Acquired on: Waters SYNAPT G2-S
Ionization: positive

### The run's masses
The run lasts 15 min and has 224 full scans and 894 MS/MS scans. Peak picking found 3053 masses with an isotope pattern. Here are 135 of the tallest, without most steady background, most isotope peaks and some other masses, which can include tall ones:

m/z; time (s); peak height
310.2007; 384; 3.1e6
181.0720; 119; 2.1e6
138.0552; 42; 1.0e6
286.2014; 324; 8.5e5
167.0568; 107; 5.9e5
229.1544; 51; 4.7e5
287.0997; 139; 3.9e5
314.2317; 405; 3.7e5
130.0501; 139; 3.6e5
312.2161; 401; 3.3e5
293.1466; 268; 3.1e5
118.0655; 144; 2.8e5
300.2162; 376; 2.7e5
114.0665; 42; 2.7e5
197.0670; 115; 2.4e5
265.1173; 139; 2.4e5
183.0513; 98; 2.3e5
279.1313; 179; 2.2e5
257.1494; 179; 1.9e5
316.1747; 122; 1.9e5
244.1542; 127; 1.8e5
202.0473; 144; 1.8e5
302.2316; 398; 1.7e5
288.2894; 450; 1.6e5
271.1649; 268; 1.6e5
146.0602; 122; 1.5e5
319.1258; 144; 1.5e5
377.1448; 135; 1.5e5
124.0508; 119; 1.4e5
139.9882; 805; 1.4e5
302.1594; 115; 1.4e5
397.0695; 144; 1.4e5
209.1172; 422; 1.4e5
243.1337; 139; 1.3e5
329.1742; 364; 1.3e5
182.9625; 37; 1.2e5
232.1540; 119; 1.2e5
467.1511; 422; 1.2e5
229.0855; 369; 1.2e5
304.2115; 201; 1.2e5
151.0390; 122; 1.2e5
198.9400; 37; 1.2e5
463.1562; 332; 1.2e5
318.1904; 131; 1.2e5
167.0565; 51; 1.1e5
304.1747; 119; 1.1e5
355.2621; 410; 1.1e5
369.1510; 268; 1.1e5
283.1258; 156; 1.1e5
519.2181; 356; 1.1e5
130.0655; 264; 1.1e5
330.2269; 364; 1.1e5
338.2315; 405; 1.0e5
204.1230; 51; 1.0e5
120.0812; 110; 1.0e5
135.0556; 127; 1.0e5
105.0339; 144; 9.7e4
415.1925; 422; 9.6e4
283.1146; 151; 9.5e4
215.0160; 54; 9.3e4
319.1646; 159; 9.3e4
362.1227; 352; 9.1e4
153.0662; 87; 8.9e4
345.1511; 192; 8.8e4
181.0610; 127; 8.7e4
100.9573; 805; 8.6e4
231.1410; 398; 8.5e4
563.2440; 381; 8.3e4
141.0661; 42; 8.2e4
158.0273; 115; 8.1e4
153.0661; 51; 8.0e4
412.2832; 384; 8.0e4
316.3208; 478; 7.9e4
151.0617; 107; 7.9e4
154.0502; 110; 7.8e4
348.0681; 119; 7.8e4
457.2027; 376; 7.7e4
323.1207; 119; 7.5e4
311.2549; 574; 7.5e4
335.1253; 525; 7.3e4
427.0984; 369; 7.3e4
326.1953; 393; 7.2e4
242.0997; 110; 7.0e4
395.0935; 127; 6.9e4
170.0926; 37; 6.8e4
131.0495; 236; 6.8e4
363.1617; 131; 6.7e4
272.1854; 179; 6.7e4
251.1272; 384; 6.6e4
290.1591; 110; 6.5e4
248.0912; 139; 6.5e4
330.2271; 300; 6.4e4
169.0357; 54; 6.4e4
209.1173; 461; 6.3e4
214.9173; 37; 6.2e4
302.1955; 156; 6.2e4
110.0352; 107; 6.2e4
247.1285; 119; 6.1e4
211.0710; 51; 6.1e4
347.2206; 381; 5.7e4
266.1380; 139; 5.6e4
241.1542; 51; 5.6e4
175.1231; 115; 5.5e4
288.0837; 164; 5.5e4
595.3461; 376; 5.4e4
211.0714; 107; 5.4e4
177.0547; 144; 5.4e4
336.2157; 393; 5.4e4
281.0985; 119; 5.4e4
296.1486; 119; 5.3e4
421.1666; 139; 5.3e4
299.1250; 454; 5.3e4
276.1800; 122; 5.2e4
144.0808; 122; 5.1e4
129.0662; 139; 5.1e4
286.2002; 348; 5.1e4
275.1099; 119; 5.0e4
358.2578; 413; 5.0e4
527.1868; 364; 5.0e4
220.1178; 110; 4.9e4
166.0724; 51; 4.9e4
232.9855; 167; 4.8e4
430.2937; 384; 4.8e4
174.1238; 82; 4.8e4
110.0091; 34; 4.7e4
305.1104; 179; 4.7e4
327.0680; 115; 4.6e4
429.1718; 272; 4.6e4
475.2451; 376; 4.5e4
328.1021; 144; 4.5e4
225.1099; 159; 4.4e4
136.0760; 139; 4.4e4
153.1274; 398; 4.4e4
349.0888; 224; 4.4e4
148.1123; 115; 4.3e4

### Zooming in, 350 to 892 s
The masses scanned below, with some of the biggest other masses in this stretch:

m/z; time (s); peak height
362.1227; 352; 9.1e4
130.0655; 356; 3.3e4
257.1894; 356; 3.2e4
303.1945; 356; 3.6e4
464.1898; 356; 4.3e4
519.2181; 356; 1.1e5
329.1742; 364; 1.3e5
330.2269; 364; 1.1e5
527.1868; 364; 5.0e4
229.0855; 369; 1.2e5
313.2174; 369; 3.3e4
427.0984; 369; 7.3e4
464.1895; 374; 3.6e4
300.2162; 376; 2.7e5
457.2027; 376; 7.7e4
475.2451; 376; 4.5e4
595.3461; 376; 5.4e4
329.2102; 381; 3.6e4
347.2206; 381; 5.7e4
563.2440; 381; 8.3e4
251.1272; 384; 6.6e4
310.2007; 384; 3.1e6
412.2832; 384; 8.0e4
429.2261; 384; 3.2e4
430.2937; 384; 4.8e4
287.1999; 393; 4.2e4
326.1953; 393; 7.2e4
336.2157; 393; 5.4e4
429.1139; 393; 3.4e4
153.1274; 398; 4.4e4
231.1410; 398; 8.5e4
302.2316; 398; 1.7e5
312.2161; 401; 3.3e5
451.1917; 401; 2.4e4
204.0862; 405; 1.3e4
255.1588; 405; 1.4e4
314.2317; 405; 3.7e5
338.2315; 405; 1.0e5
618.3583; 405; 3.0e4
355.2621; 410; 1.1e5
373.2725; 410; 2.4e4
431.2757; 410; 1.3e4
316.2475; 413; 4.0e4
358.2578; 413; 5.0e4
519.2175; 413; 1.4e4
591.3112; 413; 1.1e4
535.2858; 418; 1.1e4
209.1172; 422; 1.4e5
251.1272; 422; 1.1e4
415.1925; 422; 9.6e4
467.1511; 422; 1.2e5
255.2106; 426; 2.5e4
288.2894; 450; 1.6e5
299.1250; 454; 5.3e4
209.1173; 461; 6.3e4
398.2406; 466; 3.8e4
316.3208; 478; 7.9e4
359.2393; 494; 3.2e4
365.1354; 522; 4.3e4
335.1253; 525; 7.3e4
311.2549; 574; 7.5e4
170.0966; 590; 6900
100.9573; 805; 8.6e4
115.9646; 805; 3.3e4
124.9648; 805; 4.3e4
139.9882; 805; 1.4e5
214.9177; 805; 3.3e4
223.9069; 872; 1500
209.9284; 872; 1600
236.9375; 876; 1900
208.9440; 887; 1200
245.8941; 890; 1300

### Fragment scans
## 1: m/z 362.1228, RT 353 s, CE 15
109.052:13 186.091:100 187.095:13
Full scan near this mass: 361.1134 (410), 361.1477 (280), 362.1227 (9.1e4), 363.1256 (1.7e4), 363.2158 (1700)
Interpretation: Likely formula C18H19NO7 ([M+H]+, ion C18H20NO7+). Class: Organooxygen compounds.
Annotated peaks: 186.091 = C12H12NO+
Ranked candidates for C18H19NO7 [M+H]+: O=C(O)C1OC(Oc2ccc(Nc3ccccc3)cc2)C(O)C(O)C1O (in silico) 0.19 | something else 0.81

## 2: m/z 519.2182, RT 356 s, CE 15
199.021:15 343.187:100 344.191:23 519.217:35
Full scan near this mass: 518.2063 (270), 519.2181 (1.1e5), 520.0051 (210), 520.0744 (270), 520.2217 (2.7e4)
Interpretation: Likely formula C25H36O10 ([M+Na]+, ion C25H36NaO10+).
Annotated peaks: 519.217 = C25H36NaO10+ (precursor) | 343.187 = C19H28NaO4+ | 199.021 = C6H8NaO6+

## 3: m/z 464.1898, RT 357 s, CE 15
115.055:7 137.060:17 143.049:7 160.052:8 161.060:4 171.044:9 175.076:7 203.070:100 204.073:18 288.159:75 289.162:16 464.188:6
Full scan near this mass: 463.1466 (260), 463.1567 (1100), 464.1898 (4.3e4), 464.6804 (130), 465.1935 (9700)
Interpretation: Likely formula C23H29NO9 ([M+H]+, ion C23H30NO9+).
Annotated peaks: 464.188 = C23H30NO9+ (precursor) | 288.159 = C17H22NO3+ | 203.070 = C12H11O3+ | 175.076 = C11H11O2+ | 171.044 = C11H7O2+ | 161.060 = C10H9O2+ | 143.049 = C10H7O+ | 137.060 = C8H9O2+ | 115.055 = C9H7+
Ranked candidates for C23H29NO9 [M+H]+: COc1cc(C=CC=CC(=O)N2CCCCC2)ccc1OC1OC(C(=O)O)C(O)C(O)C1O (in silico) 0.21 | COc1ccc(C=CC=CC(=O)N2CCCCC2)cc1OC1OC(C(=O)O)C(O)C(O)C1O (in silico) 0.03 | something else 0.76

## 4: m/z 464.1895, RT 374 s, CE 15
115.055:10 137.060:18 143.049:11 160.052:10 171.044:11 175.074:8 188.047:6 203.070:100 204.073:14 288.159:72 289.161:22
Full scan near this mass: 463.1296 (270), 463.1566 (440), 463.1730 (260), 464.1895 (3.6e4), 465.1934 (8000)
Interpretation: Likely formula C23H29NO9 ([M+H]+, ion C23H30NO9+).
Annotated peaks: 288.159 = C17H22NO3+ | 203.070 = C12H11O3+ | 175.074 = C11H11O2+ | 171.044 = C11H7O2+ | 143.049 = C10H7O+ | 137.060 = C8H9O2+ | 115.055 = C9H7+
Ranked candidates for C23H29NO9 [M+H]+: COc1cc(C=CC=CC(=O)N2CCCCC2)ccc1OC1OC(C(=O)O)C(O)C(O)C1O (in silico) 0.21 | COc1ccc(C=CC=CC(=O)N2CCCCC2)cc1OC1OC(C(=O)O)C(O)C(O)C1O (in silico) 0.03 | something else 0.76

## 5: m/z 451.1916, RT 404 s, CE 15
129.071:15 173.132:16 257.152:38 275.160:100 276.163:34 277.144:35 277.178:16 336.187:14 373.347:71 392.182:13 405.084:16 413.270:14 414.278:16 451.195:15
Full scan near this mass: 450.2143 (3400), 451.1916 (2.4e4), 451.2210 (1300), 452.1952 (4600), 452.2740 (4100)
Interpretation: Mass differences fit C6H8O6 to 275.160. Small ions: 129.071 C10H9+.

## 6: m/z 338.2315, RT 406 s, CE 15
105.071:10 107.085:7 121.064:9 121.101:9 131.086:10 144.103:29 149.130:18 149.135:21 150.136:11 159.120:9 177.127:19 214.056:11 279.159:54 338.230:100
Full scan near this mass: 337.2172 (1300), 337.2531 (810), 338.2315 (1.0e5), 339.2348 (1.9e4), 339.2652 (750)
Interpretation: Ion formula probably C19H32NO4+.
Annotated peaks: 338.230 = C19H32NO4+ (precursor) | 279.159 = C16H23O4+ (C3H9N lost) | 177.127 = C12H17O+ | 144.103 = C7H14NO2+ | 131.086 = C10H11+ | 121.101 = C9H13+ | 121.064 = C8H9O+ | 107.085 = C8H11+ | 105.071 = C8H9+

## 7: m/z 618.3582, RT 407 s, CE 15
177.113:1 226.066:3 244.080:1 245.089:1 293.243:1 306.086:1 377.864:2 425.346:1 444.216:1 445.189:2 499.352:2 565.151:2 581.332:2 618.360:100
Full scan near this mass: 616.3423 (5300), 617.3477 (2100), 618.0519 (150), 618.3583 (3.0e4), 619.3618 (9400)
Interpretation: [M+Na]+ of C32H53NO9; a weak lead is CC(=O)NC1C(OC2CCC3(C)C(C2)CC(O)C2C3CCC3(C)C(C(C)CCC(=O)O)CCC23)OC(CO)C(O)C1O or something close to it. A better scan would help confirm this.
Annotated peaks: 618.360 = C32H53NNaO9+ (precursor) | 293.243 = C17H34NaO2+ | 245.089 = C7H17O9+
Ranked candidates for C32H53NO9 [M+Na]+: CC(=O)NC1C(OC2CCC3(C)C(C2)CC(O)C2C3CCC3(C)C(C(C)CCC(=O)O)CCC23)OC(CO)C(O)C1O 0.11 | CC(=O)NC1C(OC2CC3C4CCC(C(C)CCC(=O)O)C4(C)CCC3C3(C)CCC(O)CC23)OC(CO)C(O)C1O 0.09 | CC(=O)NC1C(OC2CCC3(C)C(CCC4C3CC(O)C3(C)C(C(C)CCC(=O)O)CCC43)C2)OC(CO)C(O)C1O 0.08 | CC(=O)NC1C(OC2CC3CC(O)CCC3(C)C3CCC4(C)C(C(C)CCC(=O)O)CCC4C23)OC(CO)C(O)C1O 0.05 | CC(=O)NC1C(OC2CCC3(C)C(C2)C(O)CC2C4CCC(C(C)CCC(=O)O)C4(C)CCC23)OC(CO)C(O)C1O 0.04 | something else 0.63

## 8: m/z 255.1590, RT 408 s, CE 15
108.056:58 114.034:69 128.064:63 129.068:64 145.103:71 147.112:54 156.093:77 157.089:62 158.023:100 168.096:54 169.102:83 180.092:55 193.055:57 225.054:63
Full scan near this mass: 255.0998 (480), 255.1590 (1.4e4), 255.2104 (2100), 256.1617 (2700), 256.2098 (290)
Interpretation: The ion is C14H23O4+. Possibly formed in the source. Much of the strong signal is not assigned to this ion.

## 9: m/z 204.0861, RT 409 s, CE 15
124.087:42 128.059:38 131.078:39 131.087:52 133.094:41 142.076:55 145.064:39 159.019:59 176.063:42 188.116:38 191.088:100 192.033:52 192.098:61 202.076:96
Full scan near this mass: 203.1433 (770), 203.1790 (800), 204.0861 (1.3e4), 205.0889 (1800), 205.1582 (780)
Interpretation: Ion formula probably C8H14NO5+. A better scan would help confirm this. Much of the strong signal is not assigned to this ion.

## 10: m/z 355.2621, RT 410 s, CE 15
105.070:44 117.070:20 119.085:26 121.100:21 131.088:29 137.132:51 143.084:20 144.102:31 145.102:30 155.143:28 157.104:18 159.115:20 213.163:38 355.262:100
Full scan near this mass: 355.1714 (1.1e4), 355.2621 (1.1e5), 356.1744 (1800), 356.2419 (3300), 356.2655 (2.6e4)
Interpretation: Ion formula probably C24H35O2+.
Annotated peaks: 355.262 = C24H35O2+ (precursor) | 213.163 = C16H21+ | 155.143 = C10H19O+ | 145.102 = C11H13+ | 143.084 = C11H11+ | 137.132 = C10H17+ | 121.100 = C9H13+ | 119.085 = C9H11+ | 117.070 = C9H9+ | 105.070 = C8H9+

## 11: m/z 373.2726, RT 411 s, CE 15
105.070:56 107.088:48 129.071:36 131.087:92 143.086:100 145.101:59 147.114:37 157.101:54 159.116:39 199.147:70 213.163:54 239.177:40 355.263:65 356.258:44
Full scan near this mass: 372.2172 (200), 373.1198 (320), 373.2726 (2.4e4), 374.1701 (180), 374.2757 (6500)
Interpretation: The ion is C24H37O3+. Class: Steroids and steroid derivatives.
Annotated peaks: 355.263 = C24H35O2+ (H2O lost) | 213.163 = C16H21+ | 199.147 = C15H19+ | 159.116 = C12H15+ | 157.101 = C12H13+ | 145.101 = C11H13+ | 143.086 = C11H11+ | 131.087 = C10H11+ | 129.071 = C10H9+ | 105.070 = C8H9+

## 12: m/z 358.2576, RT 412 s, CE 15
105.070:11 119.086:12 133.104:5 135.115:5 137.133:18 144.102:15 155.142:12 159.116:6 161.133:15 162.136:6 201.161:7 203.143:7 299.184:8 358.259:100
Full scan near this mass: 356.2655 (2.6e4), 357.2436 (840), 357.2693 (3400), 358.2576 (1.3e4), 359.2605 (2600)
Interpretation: Likely formula C19H35NO5 ([M+H]+, ion C19H36NO5+). A better scan would help confirm this.
Annotated peaks: 358.259 = C19H36NO5+ (precursor) | 299.184 = C16H27O5+ (C3H9N lost) | 161.133 = C12H17+ | 159.116 = C12H15+ | 155.142 = C10H19O+ | 144.102 = C7H14NO2+ | 137.133 = C10H17+ | 119.086 = C9H11+ | 105.070 = C8H9+

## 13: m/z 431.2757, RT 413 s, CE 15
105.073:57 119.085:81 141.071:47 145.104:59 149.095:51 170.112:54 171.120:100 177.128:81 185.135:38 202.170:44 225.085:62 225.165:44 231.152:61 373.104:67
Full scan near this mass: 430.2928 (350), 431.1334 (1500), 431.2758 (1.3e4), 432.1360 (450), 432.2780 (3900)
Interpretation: Small ions: 141.071 C11H9+.

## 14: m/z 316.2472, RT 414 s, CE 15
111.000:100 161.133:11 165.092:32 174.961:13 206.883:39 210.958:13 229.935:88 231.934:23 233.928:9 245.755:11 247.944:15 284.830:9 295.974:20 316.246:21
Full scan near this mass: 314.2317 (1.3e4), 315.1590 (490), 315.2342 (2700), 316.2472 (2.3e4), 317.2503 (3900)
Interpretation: Ion formula probably C17H34NO4+. A better scan would help confirm this. Much of the strong signal is not assigned to this ion.

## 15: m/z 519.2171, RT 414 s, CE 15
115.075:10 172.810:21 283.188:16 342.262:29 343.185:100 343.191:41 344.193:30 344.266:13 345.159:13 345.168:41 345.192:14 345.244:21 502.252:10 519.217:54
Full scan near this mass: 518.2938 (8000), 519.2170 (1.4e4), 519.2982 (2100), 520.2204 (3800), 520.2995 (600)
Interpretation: The ion is C25H36NaO10+. A better scan would help confirm this.

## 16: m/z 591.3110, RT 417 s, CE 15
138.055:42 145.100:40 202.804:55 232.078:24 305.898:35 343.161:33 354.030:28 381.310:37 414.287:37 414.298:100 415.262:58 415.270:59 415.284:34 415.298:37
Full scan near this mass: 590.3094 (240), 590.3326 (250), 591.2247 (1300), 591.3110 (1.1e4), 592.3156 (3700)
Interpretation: [M+Na]+ of C30H48O10; a weak lead is CC(CCC(=O)O)C1CCC2C3C(O)CC4CC(OC5OC(C(=O)O)C(O)C(O)C5O)CCC4(C)C3CCC12C or something close to it. A better scan would help confirm this.
Annotated peaks: 381.310 = C25H42NaO+ | 343.161 = C13H27O10+ | 145.100 = C11H13+

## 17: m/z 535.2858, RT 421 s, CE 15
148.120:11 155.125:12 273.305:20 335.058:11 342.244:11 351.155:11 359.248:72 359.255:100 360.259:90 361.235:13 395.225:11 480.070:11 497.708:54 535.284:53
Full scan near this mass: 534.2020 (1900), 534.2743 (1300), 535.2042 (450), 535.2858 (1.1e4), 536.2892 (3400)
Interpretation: The ion is C27H44NaO9+. A better scan would help confirm this. Much of the strong signal is not assigned to this ion.

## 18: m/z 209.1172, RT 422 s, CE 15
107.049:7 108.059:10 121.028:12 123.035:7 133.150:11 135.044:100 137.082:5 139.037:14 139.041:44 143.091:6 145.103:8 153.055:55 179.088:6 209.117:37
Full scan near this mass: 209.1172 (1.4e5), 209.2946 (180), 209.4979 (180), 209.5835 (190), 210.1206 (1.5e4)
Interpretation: The ion is C12H17O3+.
Annotated peaks: 209.117 = C12H17O3+ (precursor) | 153.055 = C8H9O3+ (C4H8 lost) | 145.103 = C11H13+ (CH2O2 + H2O lost) | 135.044 = C8H7O2+ (C4H10O lost) | 121.028 = C7H5O2+ (C5H12O lost) | 107.049 = C7H7O+

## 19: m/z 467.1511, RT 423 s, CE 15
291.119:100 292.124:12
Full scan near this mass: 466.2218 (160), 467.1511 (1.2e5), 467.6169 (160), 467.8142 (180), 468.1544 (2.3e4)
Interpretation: Ion formula probably C20H28NaO11+. A better scan would help confirm this.
Annotated peaks: 291.119 = C14H20NaO5+

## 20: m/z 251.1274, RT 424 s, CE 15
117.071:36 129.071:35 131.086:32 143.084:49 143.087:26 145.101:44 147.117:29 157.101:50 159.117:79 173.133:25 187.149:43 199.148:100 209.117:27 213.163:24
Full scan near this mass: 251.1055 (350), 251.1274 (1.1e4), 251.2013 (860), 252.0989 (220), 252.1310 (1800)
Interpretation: Likely formula C14H18O4 ([M+H]+, ion C14H19O4+).
Annotated peaks: 209.117 = C12H17O3+ (C2H2O lost) | 173.133 = C13H17+ (CH2O4 lost) | 159.117 = C12H15+ (C2H4O4 lost) | 157.101 = C12H13+ (C2H6O4 lost) | 147.117 = C11H15+ | 145.101 = C11H13+ | 143.084 = C11H11+ | 131.086 = C10H11+ | 129.071 = C10H9+ | 117.071 = C9H9+

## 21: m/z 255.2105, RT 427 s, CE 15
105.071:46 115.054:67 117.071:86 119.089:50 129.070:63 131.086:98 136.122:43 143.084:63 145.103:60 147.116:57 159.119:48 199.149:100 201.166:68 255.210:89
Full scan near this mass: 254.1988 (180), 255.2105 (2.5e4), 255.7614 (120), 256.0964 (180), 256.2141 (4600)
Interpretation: Ion formula probably C19H27+.
Annotated peaks: 255.210 = C19H27+ (precursor) | 201.166 = C15H21+ (C4H6 lost) | 199.149 = C15H19+ (C4H8 lost) | 147.116 = C11H15+ | 145.103 = C11H13+ | 143.084 = C11H11+ | 131.086 = C10H11+ | 129.070 = C10H9+ | 117.071 = C9H9+ | 115.054 = C9H7+ | 105.071 = C8H9+
Ranked candidates for C19H26 [M+H]+: C=C1CCCC2(C)c3ccc(C(C)C)cc3CCC12 0.20 | CC12CCCC1C1C=CC3=CC=CCC3(C)C1CC2 0.03 | something else 0.77

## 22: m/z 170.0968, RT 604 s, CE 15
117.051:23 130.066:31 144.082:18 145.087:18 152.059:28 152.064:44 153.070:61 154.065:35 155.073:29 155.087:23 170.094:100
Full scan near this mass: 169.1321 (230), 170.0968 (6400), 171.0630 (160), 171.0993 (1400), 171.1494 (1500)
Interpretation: The ion is C12H12N+.
Annotated peaks: 154.065 = C11H8N+ (CH4 lost) | 153.070 = C12H9+ (NH3 lost) | 144.082 = C10H10N+ (C2H2 lost) | 130.066 = C9H8N+ (C3H4 lost)

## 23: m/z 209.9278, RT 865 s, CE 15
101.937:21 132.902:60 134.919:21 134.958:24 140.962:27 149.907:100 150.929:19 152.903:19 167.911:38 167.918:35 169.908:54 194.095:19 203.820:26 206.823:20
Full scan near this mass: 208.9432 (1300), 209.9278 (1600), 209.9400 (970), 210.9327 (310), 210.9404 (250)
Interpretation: Likely inorganic or metal-containing ion. A better scan would help confirm this. The spectrum may be mixed.

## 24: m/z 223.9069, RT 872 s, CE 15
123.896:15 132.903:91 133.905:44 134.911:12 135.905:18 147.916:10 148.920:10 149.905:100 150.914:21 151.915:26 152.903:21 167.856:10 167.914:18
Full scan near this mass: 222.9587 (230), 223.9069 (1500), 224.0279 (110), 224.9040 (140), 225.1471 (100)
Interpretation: Likely inorganic or metal-containing ion.

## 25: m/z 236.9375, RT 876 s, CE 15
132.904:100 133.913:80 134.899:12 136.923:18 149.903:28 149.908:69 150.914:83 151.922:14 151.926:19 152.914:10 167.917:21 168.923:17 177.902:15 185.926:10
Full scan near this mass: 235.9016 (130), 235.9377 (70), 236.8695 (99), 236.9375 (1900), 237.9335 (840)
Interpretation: Likely inorganic or metal-containing ion.

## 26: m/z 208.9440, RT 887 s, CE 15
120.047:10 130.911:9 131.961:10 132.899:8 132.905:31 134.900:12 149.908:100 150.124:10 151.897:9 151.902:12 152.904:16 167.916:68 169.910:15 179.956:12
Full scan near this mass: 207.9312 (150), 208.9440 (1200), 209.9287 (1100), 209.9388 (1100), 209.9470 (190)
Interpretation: Likely inorganic or metal-containing ion. A better scan would help confirm this.

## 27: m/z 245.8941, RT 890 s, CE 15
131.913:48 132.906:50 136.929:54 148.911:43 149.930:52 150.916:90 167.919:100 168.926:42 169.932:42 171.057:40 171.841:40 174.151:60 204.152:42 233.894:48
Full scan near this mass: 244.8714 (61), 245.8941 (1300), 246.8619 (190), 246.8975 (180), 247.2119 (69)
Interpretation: Likely inorganic or metal-containing ion. A better scan would help confirm this.

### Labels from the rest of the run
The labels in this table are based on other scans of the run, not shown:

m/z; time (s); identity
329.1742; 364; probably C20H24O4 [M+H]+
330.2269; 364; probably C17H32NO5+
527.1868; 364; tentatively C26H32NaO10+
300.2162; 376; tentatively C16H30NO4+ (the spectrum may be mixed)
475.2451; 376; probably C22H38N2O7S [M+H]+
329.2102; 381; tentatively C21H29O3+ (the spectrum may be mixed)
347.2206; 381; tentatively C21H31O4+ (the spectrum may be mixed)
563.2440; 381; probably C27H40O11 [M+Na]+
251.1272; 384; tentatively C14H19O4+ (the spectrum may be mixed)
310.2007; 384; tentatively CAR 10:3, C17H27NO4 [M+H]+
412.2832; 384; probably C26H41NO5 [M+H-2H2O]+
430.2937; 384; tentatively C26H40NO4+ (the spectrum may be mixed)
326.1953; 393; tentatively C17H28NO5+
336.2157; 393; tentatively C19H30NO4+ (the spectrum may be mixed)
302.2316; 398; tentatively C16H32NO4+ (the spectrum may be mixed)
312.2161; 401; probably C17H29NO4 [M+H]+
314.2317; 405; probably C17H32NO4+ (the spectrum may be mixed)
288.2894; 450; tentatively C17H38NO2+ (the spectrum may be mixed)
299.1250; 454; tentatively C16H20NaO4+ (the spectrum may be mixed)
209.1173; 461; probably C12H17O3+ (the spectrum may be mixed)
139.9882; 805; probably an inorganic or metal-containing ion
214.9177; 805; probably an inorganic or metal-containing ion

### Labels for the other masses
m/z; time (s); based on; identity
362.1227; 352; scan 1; probably C18H19NO7 [M+H]+
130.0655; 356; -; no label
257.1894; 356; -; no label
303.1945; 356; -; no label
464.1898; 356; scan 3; probably C23H29NO9 [M+H]+
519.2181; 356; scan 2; probably C25H36O10 [M+Na]+
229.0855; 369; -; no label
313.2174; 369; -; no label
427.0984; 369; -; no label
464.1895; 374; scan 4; probably C23H29NO9 [M+H]+
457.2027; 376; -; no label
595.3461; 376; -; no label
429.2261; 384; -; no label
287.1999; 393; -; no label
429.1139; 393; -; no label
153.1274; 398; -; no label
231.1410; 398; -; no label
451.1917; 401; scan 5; no label
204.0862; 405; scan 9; tentatively C8H14NO5+ (the spectrum may be mixed)
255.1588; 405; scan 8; probably C14H23O4+ (the spectrum may be mixed)
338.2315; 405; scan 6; tentatively C19H32NO4+
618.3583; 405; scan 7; tentatively CC(=O)NC1C(OC2CCC3(C)C(C2)CC(O)C2C3CCC3(C)C(C(C)CCC(=O)O)CCC23)OC(CO)C(O)C1O or an isomer, C32H53NO9 [M+Na]+
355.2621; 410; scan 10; tentatively C24H35O2+
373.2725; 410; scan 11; C24H37O3+
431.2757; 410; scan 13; no label
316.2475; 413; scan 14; tentatively C17H34NO4+ (the spectrum may be mixed)
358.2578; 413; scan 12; probably C19H35NO5 [M+H]+
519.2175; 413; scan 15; probably C25H36NaO10+
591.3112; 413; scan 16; tentatively CC(CCC(=O)O)C1CCC2C3C(O)CC4CC(OC5OC(C(=O)O)C(O)C(O)C5O)CCC4(C)C3CCC12C or an isomer, C30H48O10 [M+Na]+
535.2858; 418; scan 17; probably C27H44NaO9+ (the spectrum may be mixed)
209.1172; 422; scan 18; C12H17O3+
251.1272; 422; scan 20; probably C14H18O4 [M+H]+
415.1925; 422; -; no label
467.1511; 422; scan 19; tentatively C20H28NaO11+
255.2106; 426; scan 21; tentatively C19H27+
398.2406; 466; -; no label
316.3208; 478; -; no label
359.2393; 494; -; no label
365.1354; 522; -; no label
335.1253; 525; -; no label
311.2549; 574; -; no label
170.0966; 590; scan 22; C12H12N+
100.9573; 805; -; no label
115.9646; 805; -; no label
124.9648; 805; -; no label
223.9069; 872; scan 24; probably an inorganic or metal-containing ion
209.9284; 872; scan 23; probably an inorganic or metal-containing ion
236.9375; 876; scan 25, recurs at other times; probably an inorganic or metal-containing ion (perhaps background, or a peak's tail)
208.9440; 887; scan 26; probably an inorganic or metal-containing ion
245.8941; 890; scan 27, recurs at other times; probably an inorganic or metal-containing ion (perhaps background, or a peak's tail)